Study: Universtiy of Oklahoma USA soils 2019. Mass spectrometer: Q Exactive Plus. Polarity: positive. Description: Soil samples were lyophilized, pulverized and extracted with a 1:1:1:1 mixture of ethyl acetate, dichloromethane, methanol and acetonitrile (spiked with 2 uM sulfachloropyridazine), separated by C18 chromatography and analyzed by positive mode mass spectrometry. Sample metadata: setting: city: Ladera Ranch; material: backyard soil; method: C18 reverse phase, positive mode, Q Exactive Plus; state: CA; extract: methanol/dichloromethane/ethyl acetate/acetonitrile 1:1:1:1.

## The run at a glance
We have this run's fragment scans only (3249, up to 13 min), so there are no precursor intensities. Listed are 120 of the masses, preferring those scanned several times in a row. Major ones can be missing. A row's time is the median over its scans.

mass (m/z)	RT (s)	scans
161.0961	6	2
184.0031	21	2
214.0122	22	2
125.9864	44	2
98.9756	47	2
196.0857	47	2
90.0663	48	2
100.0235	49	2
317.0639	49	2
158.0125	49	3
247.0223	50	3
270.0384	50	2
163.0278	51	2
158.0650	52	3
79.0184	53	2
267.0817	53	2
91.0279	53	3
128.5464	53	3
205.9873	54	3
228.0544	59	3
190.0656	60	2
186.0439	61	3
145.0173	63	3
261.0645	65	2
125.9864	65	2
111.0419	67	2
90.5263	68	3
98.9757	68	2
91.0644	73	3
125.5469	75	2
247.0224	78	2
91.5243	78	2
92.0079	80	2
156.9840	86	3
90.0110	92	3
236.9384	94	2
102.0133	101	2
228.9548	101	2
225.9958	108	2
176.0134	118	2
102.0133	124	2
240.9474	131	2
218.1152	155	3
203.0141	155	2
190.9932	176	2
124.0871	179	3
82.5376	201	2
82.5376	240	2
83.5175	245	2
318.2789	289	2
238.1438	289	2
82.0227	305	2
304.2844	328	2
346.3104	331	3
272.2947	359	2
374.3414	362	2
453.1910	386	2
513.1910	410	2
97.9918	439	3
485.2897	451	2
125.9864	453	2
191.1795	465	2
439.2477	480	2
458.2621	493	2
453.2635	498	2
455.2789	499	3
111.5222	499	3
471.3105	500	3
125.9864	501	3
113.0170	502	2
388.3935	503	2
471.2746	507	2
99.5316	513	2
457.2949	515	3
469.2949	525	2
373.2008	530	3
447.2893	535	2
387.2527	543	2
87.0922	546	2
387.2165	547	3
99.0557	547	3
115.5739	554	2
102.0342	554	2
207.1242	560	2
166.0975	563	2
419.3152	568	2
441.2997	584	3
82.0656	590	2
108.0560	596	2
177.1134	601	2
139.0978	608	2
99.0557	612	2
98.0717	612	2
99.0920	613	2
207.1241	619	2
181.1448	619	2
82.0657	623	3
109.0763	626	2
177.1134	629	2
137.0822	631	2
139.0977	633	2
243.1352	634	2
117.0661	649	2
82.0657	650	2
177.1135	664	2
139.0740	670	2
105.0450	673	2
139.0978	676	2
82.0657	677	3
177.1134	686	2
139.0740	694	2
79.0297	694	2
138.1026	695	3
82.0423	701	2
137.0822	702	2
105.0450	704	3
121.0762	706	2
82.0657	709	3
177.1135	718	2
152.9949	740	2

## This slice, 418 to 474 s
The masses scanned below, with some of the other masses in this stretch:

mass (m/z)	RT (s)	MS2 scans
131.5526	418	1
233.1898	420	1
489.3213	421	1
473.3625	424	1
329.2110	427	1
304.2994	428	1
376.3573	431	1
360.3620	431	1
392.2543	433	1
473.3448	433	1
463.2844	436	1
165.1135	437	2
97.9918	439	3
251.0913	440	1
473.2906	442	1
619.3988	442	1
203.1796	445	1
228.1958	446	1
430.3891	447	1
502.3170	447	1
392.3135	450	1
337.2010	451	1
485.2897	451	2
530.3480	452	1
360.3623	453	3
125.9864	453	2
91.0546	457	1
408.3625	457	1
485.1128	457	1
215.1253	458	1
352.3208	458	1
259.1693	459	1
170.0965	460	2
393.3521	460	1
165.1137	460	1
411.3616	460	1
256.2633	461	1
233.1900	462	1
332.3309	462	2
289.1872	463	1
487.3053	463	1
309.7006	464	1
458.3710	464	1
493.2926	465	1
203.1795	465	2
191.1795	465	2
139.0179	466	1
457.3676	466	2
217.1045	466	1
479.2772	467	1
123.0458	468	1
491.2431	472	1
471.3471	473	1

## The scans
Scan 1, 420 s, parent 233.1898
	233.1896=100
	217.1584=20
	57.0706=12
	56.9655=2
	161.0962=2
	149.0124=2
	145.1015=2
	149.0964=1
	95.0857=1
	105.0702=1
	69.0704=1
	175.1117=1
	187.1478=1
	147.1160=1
Composition C16H25O+; not identified further.
Fragment ions: m/z 233.1896 C16H25O+ (precursor); m/z 217.1584 C15H21O+ loss of CH4; m/z 187.1478 C14H19+ loss of C2H6O; m/z 175.1117 C12H15O+ loss of C4H10; m/z 161.0962 C11H13O+ loss of C5H12; m/z 149.0964 C10H13O+ loss of C6H12; m/z 145.1015 C11H13+ loss of C5H12O; m/z 105.0702 C8H9+; m/z 95.0857 C7H11+; m/z 69.0704 C5H9+; m/z 57.0706 C4H9+

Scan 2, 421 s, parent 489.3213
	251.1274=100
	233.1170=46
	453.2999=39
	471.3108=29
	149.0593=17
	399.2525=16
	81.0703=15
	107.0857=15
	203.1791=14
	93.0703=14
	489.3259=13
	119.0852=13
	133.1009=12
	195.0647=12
Composition C29H45O6+; not identified further.
Fragment ions: m/z 489.3259 C29H45O6+ (precursor); m/z 471.3108 C29H43O5+ loss of H2O; m/z 453.2999 C29H41O4+ loss of 2 H2O; m/z 399.2525 C25H35O4+ loss of C4H10O2; m/z 251.1274 C14H19O4+; m/z 233.1170 C14H17O3+; m/z 203.1791 C15H23+; m/z 195.0647 C10H11O4+; m/z 149.0593 C9H9O2+; m/z 133.1009 C10H13+; m/z 119.0852 C9H11+; m/z 107.0857 C8H11+; m/z 93.0703 C7H9+; m/z 81.0703 C6H9+

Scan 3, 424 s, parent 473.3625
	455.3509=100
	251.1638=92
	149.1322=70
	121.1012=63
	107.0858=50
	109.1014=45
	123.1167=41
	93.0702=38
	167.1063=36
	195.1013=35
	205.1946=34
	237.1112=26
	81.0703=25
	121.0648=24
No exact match. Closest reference: Asiatic Acid, CC1CCC2(C(=O)O)CCC3(C)C(=CCC4C5(C)CC(O)C(O)C(C)(CO)C5CCC43C)C2C1C ([M+H-H2O]+ 471.3469), shifted by +2.0157 (+H2). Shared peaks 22, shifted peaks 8. That gives C30H49O4+. The link is tentative.
Fragment ions: m/z 455.3509 C30H47O3+ loss of H2O; m/z 251.1638 C15H23O3+; m/z 205.1946 C15H25+; m/z 195.1013 C11H15O3+; m/z 167.1063 C10H15O2+; m/z 149.1322 C11H17+; m/z 123.1167 C9H15+; m/z 121.1012 C9H13+; m/z 109.1014 C8H13+; m/z 107.0858 C8H11+; m/z 93.0702 C7H9+; m/z 81.0703 C6H9+

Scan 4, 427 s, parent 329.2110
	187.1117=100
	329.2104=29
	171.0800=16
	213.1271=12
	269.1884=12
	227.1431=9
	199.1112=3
Composition C21H29O3+; not identified further. Class: Prenol lipids.
Fragment ions: m/z 329.2104 C21H29O3+ (precursor); m/z 227.1431 C16H19O+; m/z 213.1271 C15H17O+; m/z 187.1117 C13H15O+; m/z 171.0800 C12H11O+

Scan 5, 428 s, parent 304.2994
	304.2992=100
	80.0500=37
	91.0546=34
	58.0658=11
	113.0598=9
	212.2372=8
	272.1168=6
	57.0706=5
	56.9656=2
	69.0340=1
Tentatively Benzododecinium, CCCCCCCCCCCC[N+](C)(C)Cc1ccccc1 or a related isomer (C21H38N, [M]+).
Fragment ions: m/z 304.2992 C21H38N+ (precursor); m/z 212.2372 C14H30N+ loss of C7H8; m/z 91.0546 C7H7+; m/z 80.0500 C5H6N+; m/z 58.0658 C3H8N+; m/z 57.0706 C4H9+

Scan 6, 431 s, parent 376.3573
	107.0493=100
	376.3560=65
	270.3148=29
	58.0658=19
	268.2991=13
C25H46NO+; most likely C25H46NO as [M]+. No structure assigned.
Candidates, with the chance of each: CCCCCCCCCCCCCCCC[N+](C)(C)Cc1cccc(O)c1 as [M]+ (in silico) (0.13); 4-[(octadecylamino)methyl]phenol, CCCCCCCCCCCCCCCCCCNCc1ccc(O)cc1 as [M+H]+ (0.10); not listed (0.77)
Fragment ions: m/z 376.3560 C25H46NO+ (precursor); m/z 270.3148 C18H40N+; m/z 268.2991 C18H38N+; m/z 107.0493 C7H7O+; m/z 58.0658 C3H8N+

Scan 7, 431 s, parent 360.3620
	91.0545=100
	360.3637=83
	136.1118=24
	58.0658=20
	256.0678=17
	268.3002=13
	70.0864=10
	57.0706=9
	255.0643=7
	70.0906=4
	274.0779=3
Composition C25H46N+; not identified further. Class: Benzene and substituted derivatives.
Fragment ions: m/z 360.3637 C25H46N+ (precursor); m/z 268.3002 C18H38N+ loss of C7H8; m/z 136.1118 C9H14N+; m/z 91.0545 C7H7+; m/z 58.0658 C3H8N+; m/z 57.0706 C4H9+

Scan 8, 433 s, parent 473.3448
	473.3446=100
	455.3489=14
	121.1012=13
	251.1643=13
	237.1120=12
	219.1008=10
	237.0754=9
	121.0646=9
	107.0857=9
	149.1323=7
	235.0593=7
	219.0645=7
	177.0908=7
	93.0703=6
Low-mass fragments fit 149.1323 C11H17+, 121.1012 C9H13+, 107.0857 C8H11+, 93.0703 C7H9+. No confident formula. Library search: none.

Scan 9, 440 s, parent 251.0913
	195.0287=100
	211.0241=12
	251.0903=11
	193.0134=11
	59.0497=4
C13H15O5+; most likely C13H14O5 as [M+H]+. No structure assigned.
Candidates for C13H14O5 [M+H]+, with the chance of each: CC(C)=CCc1c(O)c(C=O)c(O)c(C=O)c1O (in silico) (0.11); not listed (0.89)
Fragment ions: m/z 251.0903 C13H15O5+ (precursor); m/z 195.0287 C9H7O5+ loss of C4H8; m/z 193.0134 C9H5O5+ loss of C4H10; m/z 59.0497 C3H7O+

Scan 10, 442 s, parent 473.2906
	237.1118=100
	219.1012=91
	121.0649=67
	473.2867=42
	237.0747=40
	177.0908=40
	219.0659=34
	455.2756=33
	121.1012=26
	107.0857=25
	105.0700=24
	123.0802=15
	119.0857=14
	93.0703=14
Ion formula probably C28H41O6+.
Fragment ions: m/z 473.2867 C28H41O6+ (precursor); m/z 237.1118 C13H17O4+; m/z 219.1012 C13H15O3+; m/z 219.0659 C12H11O4+; m/z 177.0908 C11H13O2+; m/z 123.0802 C8H11O+; m/z 121.1012 C9H13+; m/z 121.0649 C8H9O+; m/z 119.0857 C9H11+; m/z 107.0857 C8H11+; m/z 105.0700 C8H9+; m/z 93.0703 C7H9+

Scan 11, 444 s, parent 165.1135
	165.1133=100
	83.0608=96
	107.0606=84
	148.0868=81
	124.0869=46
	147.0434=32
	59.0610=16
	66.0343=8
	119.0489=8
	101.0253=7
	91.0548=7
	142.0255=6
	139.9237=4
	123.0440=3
Composition C8H13N4+; not identified further.
Fragment ions: m/z 165.1133 C8H13N4+ (precursor); m/z 148.0868 C8H10N3+ loss of NH3; m/z 124.0869 C6H10N3+ loss of C2H3N; m/z 107.0606 C6H7N2+ loss of C2H6N2; m/z 83.0608 C4H7N2+ loss of C4H6N2; m/z 66.0343 C4H4N+ loss of C4H9N3; m/z 59.0610 C2H7N2+

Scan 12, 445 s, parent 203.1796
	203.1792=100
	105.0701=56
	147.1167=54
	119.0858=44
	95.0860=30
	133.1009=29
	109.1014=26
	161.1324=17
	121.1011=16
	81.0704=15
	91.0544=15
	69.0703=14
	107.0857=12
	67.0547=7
Composition C15H23+; not identified further.
Fragment ions: m/z 203.1792 C15H23+ (precursor); m/z 161.1324 C12H17+ loss of C3H6; m/z 147.1167 C11H15+ loss of C4H8; m/z 133.1009 C10H13+ loss of C5H10; m/z 121.1011 C9H13+ loss of C6H10; m/z 119.0858 C9H11+ loss of C6H12; m/z 109.1014 C8H13+ loss of C7H10; m/z 107.0857 C8H11+ loss of C7H12; m/z 105.0701 C8H9+ loss of C7H14; m/z 95.0860 C7H11+; m/z 91.0544 C7H7+; m/z 81.0704 C6H9+; m/z 69.0703 C5H9+; m/z 67.0547 C5H7+

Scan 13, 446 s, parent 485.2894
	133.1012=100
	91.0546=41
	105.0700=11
Level 3: C29H40O6 | [M+H]+ | CCCc1ccc(C2OC(C(O)CO)C3OC(c4ccc(CCC)cc4)OC(CCC)C3O2)cc1 or isomer. Compound class: Benzenoids > Benzene and substituted derivatives.
Fragment ions: m/z 133.1012 C10H13+; m/z 105.0700 C8H9+; m/z 91.0546 C7H7+

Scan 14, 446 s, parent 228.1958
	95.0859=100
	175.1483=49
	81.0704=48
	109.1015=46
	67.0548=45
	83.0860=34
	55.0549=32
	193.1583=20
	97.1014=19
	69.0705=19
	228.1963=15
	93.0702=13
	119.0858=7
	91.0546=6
Composition C13H26NO2+; not identified further.
Fragment ions: m/z 228.1963 C13H26NO2+ (precursor); m/z 193.1583 C13H21O+ loss of H2O + NH3; m/z 175.1483 C13H19+ loss of 2 H2O + NH3; m/z 119.0858 C9H11+; m/z 109.1015 C8H13+; m/z 97.1014 C7H13+; m/z 95.0859 C7H11+; m/z 93.0702 C7H9+; m/z 91.0546 C7H7+; m/z 83.0860 C6H11+; m/z 81.0704 C6H9+; m/z 69.0705 C5H9+; m/z 67.0548 C5H7+; m/z 55.0549 C4H7+

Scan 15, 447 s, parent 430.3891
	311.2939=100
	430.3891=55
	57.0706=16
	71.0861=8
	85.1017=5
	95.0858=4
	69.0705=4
Composition C25H52NO4+; not identified further. Class: Fatty Acyls.
Fragment ions: m/z 430.3891 C25H52NO4+ (precursor); m/z 311.2939 C20H39O2+; m/z 95.0858 C7H11+; m/z 85.1017 C6H13+; m/z 71.0861 C5H11+; m/z 57.0706 C4H9+

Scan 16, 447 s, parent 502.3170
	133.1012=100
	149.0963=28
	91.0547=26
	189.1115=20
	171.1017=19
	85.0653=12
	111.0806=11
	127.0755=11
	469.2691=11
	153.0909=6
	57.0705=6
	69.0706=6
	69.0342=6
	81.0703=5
Comes out with scan 13, and together they fit one molecule, C29H40O6, as [M+H]+ there and [M+NH4]+ here. [M+NH4]+ of C29H40O6; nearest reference CCCc1ccc(C2OC(C(O)CO)C3OC(c4ccc(CCC)cc4)OC(CCC)C3O2)cc1, or a close isomer. Belongs to Benzenoids > Benzene and substituted derivatives.
Fragment ions: m/z 189.1115 C9H17O4+; m/z 171.1017 C9H15O3+; m/z 153.0909 C9H13O2+; m/z 149.0963 C10H13O+; m/z 133.1012 C10H13+; m/z 91.0547 C7H7+; m/z 85.0653 C5H9O+

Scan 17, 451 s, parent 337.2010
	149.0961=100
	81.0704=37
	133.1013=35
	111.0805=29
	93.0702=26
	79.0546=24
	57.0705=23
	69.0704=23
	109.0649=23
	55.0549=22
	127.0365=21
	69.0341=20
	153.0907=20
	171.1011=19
C19H29O5+; most likely C19H28O5 as [M+H]+. No structure assigned.
Fragment ions: m/z 171.1011 C9H15O3+; m/z 153.0907 C9H13O2+; m/z 149.0961 C10H13O+; m/z 133.1013 C10H13+; m/z 111.0805 C7H11O+; m/z 109.0649 C7H9O+; m/z 93.0702 C7H9+; m/z 81.0704 C6H9+; m/z 79.0546 C6H7+; m/z 69.0704 C5H9+; m/z 69.0341 C4H5O+; m/z 57.0705 C4H9+; m/z 55.0549 C4H7+

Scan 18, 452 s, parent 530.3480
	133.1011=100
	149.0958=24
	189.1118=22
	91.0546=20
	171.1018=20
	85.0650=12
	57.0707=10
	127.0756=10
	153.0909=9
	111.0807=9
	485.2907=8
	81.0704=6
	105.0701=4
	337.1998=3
C31H48NO6+; most likely C31H44O6 as [M+NH4]+. No structure assigned. Class: Benzene and substituted derivatives.
Fragment ions: m/z 485.2907 C29H41O6+ loss of C2H7N; m/z 189.1118 C9H17O4+; m/z 171.1018 C9H15O3+; m/z 153.0909 C9H13O2+; m/z 149.0958 C10H13O+; m/z 133.1011 C10H13+; m/z 127.0756 C7H11O2+; m/z 111.0807 C7H11O+; m/z 91.0546 C7H7+; m/z 85.0650 C5H9O+; m/z 81.0704 C6H9+; m/z 57.0707 C4H9+

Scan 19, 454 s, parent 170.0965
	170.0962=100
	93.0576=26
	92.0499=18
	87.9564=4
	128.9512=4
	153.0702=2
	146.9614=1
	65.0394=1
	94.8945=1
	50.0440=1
Composition C12H12N+; not identified further. Class: Benzene and substituted derivatives.
Fragment ions: m/z 170.0962 C12H12N+ (precursor); m/z 153.0702 C12H9+ loss of NH3; m/z 93.0576 C6H7N+•; m/z 92.0499 C6H6N+ loss of C6H6

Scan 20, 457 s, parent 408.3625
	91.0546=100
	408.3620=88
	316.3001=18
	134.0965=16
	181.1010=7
C29H46N+; most likely C29H46N as [M]+. No structure assigned. Class: Benzene and substituted derivatives.
Candidates for C29H46N [M]+, with the chance of each: CCCCCCCCCCCCCC[N+](C)(Cc1ccccc1)Cc1ccccc1 (in silico) (0.17); not listed (0.83)
Fragment ions: m/z 408.3620 C29H46N+ (precursor); m/z 316.3001 C22H38N+ loss of C7H8; m/z 181.1010 C14H13+; m/z 134.0965 C9H12N+; m/z 91.0546 C7H7+

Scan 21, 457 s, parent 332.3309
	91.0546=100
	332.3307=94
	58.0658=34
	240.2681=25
Likely Benzyl-dimethyl-tetradecylammonium, CCCCCCCCCCCCCC[N+](C)(C)Cc1ccccc1 or a close isomer (C23H42N, [M]+). Class: Benzene and substituted derivatives.
Fragment ions: m/z 332.3307 C23H42N+ (precursor); m/z 240.2681 C16H34N+ loss of C7H8; m/z 91.0546 C7H7+; m/z 58.0658 C3H8N+

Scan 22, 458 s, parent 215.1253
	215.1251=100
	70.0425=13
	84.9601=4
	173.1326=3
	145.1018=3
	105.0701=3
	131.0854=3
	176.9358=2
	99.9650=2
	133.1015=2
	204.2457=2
No confident formula. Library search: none.

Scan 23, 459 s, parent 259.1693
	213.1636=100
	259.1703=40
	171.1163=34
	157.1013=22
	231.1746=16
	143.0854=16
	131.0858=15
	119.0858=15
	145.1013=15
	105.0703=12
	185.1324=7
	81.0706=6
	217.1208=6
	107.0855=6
Composition C17H23O2+; not identified further.
Fragment ions: m/z 259.1703 C17H23O2+ (precursor); m/z 231.1746 C16H23O+ loss of CO; m/z 213.1636 C16H21+ loss of CH2O2; m/z 185.1324 C14H17+ loss of C3H6O2; m/z 171.1163 C13H15+ loss of C4H8O2; m/z 157.1013 C12H13+; m/z 145.1013 C11H13+; m/z 143.0854 C11H11+; m/z 131.0858 C10H11+; m/z 119.0858 C9H11+; m/z 107.0855 C8H11+; m/z 105.0703 C8H9+; m/z 81.0706 C6H9+

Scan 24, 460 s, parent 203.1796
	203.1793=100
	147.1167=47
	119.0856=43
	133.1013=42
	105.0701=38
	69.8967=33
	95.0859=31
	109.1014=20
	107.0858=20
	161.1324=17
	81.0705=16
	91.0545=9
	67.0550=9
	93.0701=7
Composition C15H23+; not identified further.
Fragment ions: m/z 203.1793 C15H23+ (precursor); m/z 161.1324 C12H17+ loss of C3H6; m/z 147.1167 C11H15+ loss of C4H8; m/z 133.1013 C10H13+ loss of C5H10; m/z 119.0856 C9H11+ loss of C6H12; m/z 109.1014 C8H13+ loss of C7H10; m/z 107.0858 C8H11+ loss of C7H12; m/z 105.0701 C8H9+ loss of C7H14; m/z 95.0859 C7H11+; m/z 93.0701 C7H9+; m/z 91.0545 C7H7+; m/z 81.0705 C6H9+; m/z 67.0550 C5H7+

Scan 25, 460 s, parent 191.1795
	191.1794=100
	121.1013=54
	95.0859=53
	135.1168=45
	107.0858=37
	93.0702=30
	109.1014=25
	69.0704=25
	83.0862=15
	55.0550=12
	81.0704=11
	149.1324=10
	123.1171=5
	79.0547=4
Composition C14H23+; not identified further.
Fragment ions: m/z 191.1794 C14H23+ (precursor); m/z 149.1324 C11H17+ loss of C3H6; m/z 135.1168 C10H15+ loss of C4H8; m/z 123.1171 C9H15+ loss of C5H8; m/z 121.1013 C9H13+ loss of C5H10; m/z 109.1014 C8H13+ loss of C6H10; m/z 107.0858 C8H11+ loss of C6H12; m/z 95.0859 C7H11+ loss of C7H12; m/z 93.0702 C7H9+ loss of C7H14; m/z 83.0862 C6H11+; m/z 81.0704 C6H9+; m/z 79.0547 C6H7+; m/z 69.0704 C5H9+; m/z 55.0550 C4H7+

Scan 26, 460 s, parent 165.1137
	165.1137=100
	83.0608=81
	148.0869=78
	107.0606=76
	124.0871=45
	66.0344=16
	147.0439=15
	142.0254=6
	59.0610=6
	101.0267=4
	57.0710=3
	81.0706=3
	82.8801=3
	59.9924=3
Composition C8H13N4+; not identified further.
Fragment ions: m/z 165.1137 C8H13N4+ (precursor); m/z 148.0869 C8H10N3+ loss of NH3; m/z 124.0871 C6H10N3+ loss of C2H3N; m/z 107.0606 C6H7N2+ loss of C2H6N2; m/z 83.0608 C4H7N2+ loss of C4H6N2; m/z 66.0344 C4H4N+ loss of C4H9N3; m/z 59.0610 C2H7N2+

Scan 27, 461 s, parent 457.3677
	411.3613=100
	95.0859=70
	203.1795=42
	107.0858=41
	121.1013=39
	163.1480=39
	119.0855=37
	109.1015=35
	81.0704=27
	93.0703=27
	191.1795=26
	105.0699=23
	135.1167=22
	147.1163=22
C30H49O3+; most likely C30H48O3 as [M+H]+. No structure assigned. Class: Prenol lipids.
Fragment ions: m/z 411.3613 C29H47O+ loss of CH2O2; m/z 203.1795 C15H23+; m/z 191.1795 C14H23+; m/z 163.1480 C12H19+; m/z 147.1163 C11H15+; m/z 135.1167 C10H15+; m/z 121.1013 C9H13+; m/z 119.0855 C9H11+; m/z 109.1015 C8H13+; m/z 107.0858 C8H11+; m/z 105.0699 C8H9+; m/z 95.0859 C7H11+; m/z 93.0703 C7H9+; m/z 81.0704 C6H9+

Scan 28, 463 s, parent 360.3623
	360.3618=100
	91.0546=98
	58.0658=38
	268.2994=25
[M]+ of C25H46N: Cetalkonium, CCCCCCCCCCCCCCCC[N+](C)(C)Cc1ccccc1, or an isomer much like it. Class: Benzene and substituted derivatives.
Fragment ions: m/z 360.3618 C25H46N+ (precursor); m/z 268.2994 C18H38N+ loss of C7H8; m/z 91.0546 C7H7+; m/z 58.0658 C3H8N+

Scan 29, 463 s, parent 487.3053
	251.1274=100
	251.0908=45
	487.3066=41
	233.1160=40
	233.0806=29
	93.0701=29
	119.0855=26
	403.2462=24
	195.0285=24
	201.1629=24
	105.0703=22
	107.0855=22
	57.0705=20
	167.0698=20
Composition C29H43O6+; not identified further. Class: Prenol lipids.
Fragment ions: m/z 487.3066 C29H43O6+ (precursor); m/z 251.1274 C14H19O4+; m/z 251.0908 C13H15O5+; m/z 233.0806 C13H13O4+; m/z 195.0285 C9H7O5+; m/z 167.0698 C9H11O3+; m/z 119.0855 C9H11+; m/z 107.0855 C8H11+; m/z 105.0703 C8H9+; m/z 93.0701 C7H9+; m/z 57.0705 C4H9+

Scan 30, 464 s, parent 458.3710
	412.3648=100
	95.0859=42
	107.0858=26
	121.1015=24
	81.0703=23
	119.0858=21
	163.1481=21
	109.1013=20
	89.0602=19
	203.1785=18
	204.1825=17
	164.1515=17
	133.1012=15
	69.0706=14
C30H49O3+; most likely C30H48O3 as [M+H]+. No structure assigned. Class: Prenol lipids. The selected precursor is its M+1 isotope peak.

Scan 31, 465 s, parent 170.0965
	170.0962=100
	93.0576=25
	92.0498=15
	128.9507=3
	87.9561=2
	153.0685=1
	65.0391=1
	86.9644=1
Composition C12H12N+; not identified further. Class: Benzene and substituted derivatives.
Fragment ions: m/z 170.0962 C12H12N+ (precursor); m/z 93.0576 C6H7N+•; m/z 92.0498 C6H6N+ loss of C6H6; m/z 65.0391 C5H5+

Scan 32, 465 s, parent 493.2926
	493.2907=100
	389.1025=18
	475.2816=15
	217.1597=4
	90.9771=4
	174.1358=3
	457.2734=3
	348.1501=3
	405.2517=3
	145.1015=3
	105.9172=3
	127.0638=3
Losses from the precursor: H2O to 475.2816, 2 H2O to 457.2734. Low-mass fragments fit 145.1015 C11H13+. No confident formula. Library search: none.

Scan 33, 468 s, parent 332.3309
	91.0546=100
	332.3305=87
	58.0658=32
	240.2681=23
Composition C23H42N+; not identified further. Class: Benzene and substituted derivatives.
Fragment ions: m/z 332.3305 C23H42N+ (precursor); m/z 240.2681 C16H34N+ loss of C7H8; m/z 91.0546 C7H7+; m/z 58.0658 C3H8N+

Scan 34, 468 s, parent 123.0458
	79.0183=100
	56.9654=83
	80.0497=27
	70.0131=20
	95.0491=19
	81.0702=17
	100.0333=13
Low-mass fragments fit 95.0491 C6H7O+, 79.0183 C5H3O+. No confident formula. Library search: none.

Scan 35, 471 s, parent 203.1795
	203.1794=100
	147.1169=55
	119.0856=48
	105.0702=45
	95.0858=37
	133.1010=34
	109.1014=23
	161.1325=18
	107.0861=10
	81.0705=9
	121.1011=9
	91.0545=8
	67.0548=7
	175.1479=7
Composition C15H23+; not identified further.
Fragment ions: m/z 203.1794 C15H23+ (precursor); m/z 175.1479 C13H19+ loss of C2H4; m/z 161.1325 C12H17+ loss of C3H6; m/z 147.1169 C11H15+ loss of C4H8; m/z 133.1010 C10H13+ loss of C5H10; m/z 121.1011 C9H13+ loss of C6H10; m/z 119.0856 C9H11+ loss of C6H12; m/z 109.1014 C8H13+ loss of C7H10; m/z 107.0861 C8H11+ loss of C7H12; m/z 105.0702 C8H9+ loss of C7H14; m/z 95.0858 C7H11+; m/z 91.0545 C7H7+; m/z 81.0705 C6H9+; m/z 67.0548 C5H7+

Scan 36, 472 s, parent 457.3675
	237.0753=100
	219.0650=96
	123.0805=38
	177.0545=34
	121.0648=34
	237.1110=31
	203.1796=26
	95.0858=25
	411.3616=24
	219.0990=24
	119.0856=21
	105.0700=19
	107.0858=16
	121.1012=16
Composition C30H49O3+; not identified further. Class: Prenol lipids.
Candidates for C30H48O3 [M+H]+, with the chance of each: Beta-Boswellic acid, CC1CCC2(C)CCC3(C)C(=CCC4C5(C)CCC(O)C(C)(C(=O)O)C5CCC43C)C2C1C (0.07); Ursolic acid, CC1CCC2(C(=O)O)CCC3(C)C(=CCC4C5(C)CCC(O)C(C)(C)C5CCC43C)C2C1C (0.05); Katonic acid, CC1(C(=O)O)CCC2(C)CCC3(C)C(=CCC4C5(C)CCC(O)C(C)(C)C5CCC43C)C2C1 (0.04); not listed (0.84)
Fragment ions: m/z 411.3616 C29H47O+ loss of CH2O2; m/z 203.1796 C15H23+; m/z 177.0545 C10H9O3+; m/z 123.0805 C8H11O+; m/z 121.1012 C9H13+; m/z 121.0648 C8H9O+; m/z 119.0856 C9H11+; m/z 107.0858 C8H11+; m/z 105.0700 C8H9+; m/z 95.0858 C7H11+

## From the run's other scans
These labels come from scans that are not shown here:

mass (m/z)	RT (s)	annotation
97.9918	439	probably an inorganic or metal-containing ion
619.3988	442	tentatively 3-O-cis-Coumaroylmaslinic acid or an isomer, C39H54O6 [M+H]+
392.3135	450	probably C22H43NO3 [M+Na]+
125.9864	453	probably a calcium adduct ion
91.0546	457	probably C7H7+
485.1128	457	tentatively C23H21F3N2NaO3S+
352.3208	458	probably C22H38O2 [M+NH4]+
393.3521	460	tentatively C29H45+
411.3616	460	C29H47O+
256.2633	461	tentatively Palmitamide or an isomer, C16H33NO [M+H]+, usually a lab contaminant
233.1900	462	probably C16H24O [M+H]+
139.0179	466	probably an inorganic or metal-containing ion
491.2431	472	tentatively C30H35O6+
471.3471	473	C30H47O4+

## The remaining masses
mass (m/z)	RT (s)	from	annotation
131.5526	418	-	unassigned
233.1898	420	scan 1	C16H25O+
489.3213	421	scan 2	C29H45O6+
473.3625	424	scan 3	C30H49O4+
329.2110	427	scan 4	C21H29O3+
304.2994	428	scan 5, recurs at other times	tentatively Benzododecinium or an isomer, C21H38N [M]+, usually a lab contaminant (perhaps background, or a peak's tail)
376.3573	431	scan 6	probably C25H46NO [M]+
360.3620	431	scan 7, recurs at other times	C25H46N+ (perhaps background, or a peak's tail)
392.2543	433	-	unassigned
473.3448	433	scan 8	unassigned
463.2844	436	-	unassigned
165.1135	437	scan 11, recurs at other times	C8H13N4+ (perhaps background, or a peak's tail)
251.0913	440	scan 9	probably C13H14O5 [M+H]+
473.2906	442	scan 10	tentatively C28H41O6+
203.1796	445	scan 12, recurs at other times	C15H23+ (perhaps background, or a peak's tail)
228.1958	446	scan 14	C13H26NO2+
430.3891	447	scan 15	C25H52NO4+
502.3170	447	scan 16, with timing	probably [M+NH4]+ of the molecule that gives 485.2897 (C29H40O6)
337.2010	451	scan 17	probably C19H28O5 [M+H]+
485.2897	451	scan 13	tentatively CCCc1ccc(C2OC(C(O)CO)C3OC(c4ccc(CCC)cc4)OC(CCC)C3O2)cc1 or an isomer, C29H40O6 [M+H]+
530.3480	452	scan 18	probably C31H44O6 [M+NH4]+
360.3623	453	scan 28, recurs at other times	Cetalkonium or an isomer, C25H46N [M]+, usually a lab contaminant (perhaps background, or a peak's tail)
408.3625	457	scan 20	probably C29H46N [M]+
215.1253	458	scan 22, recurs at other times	unassigned (perhaps background, or a peak's tail)
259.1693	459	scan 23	C17H23O2+
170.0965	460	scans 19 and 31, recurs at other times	C12H12N+ (perhaps background, or a peak's tail)
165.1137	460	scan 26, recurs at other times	C8H13N4+ (perhaps background, or a peak's tail)
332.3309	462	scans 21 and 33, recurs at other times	likely Benzyl-dimethyl-tetradecylammonium or an isomer, C23H42N [M]+, usually a lab contaminant (perhaps background, or a peak's tail)
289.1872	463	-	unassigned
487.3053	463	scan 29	C29H43O6+
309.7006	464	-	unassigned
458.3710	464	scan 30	perhaps an isotope peak of C30H49O3+
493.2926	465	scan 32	unassigned
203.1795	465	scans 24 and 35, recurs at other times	C15H23+ (perhaps background, or a peak's tail)
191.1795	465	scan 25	C14H23+
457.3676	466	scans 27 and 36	probably C30H48O3 [M+H]+
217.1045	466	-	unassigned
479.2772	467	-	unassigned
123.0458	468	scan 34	unassigned

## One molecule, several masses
- At 451 s, 2 masses probably come from one molecule, tentatively CCCc1ccc(C2OC(C(O)CO)C3OC(c4ccc(CCC)cc4)OC(CCC)C3O2)cc1 or an isomer (C29H40O6): 485.2897 [M+H]+ and 502.3170 [M+NH4]+.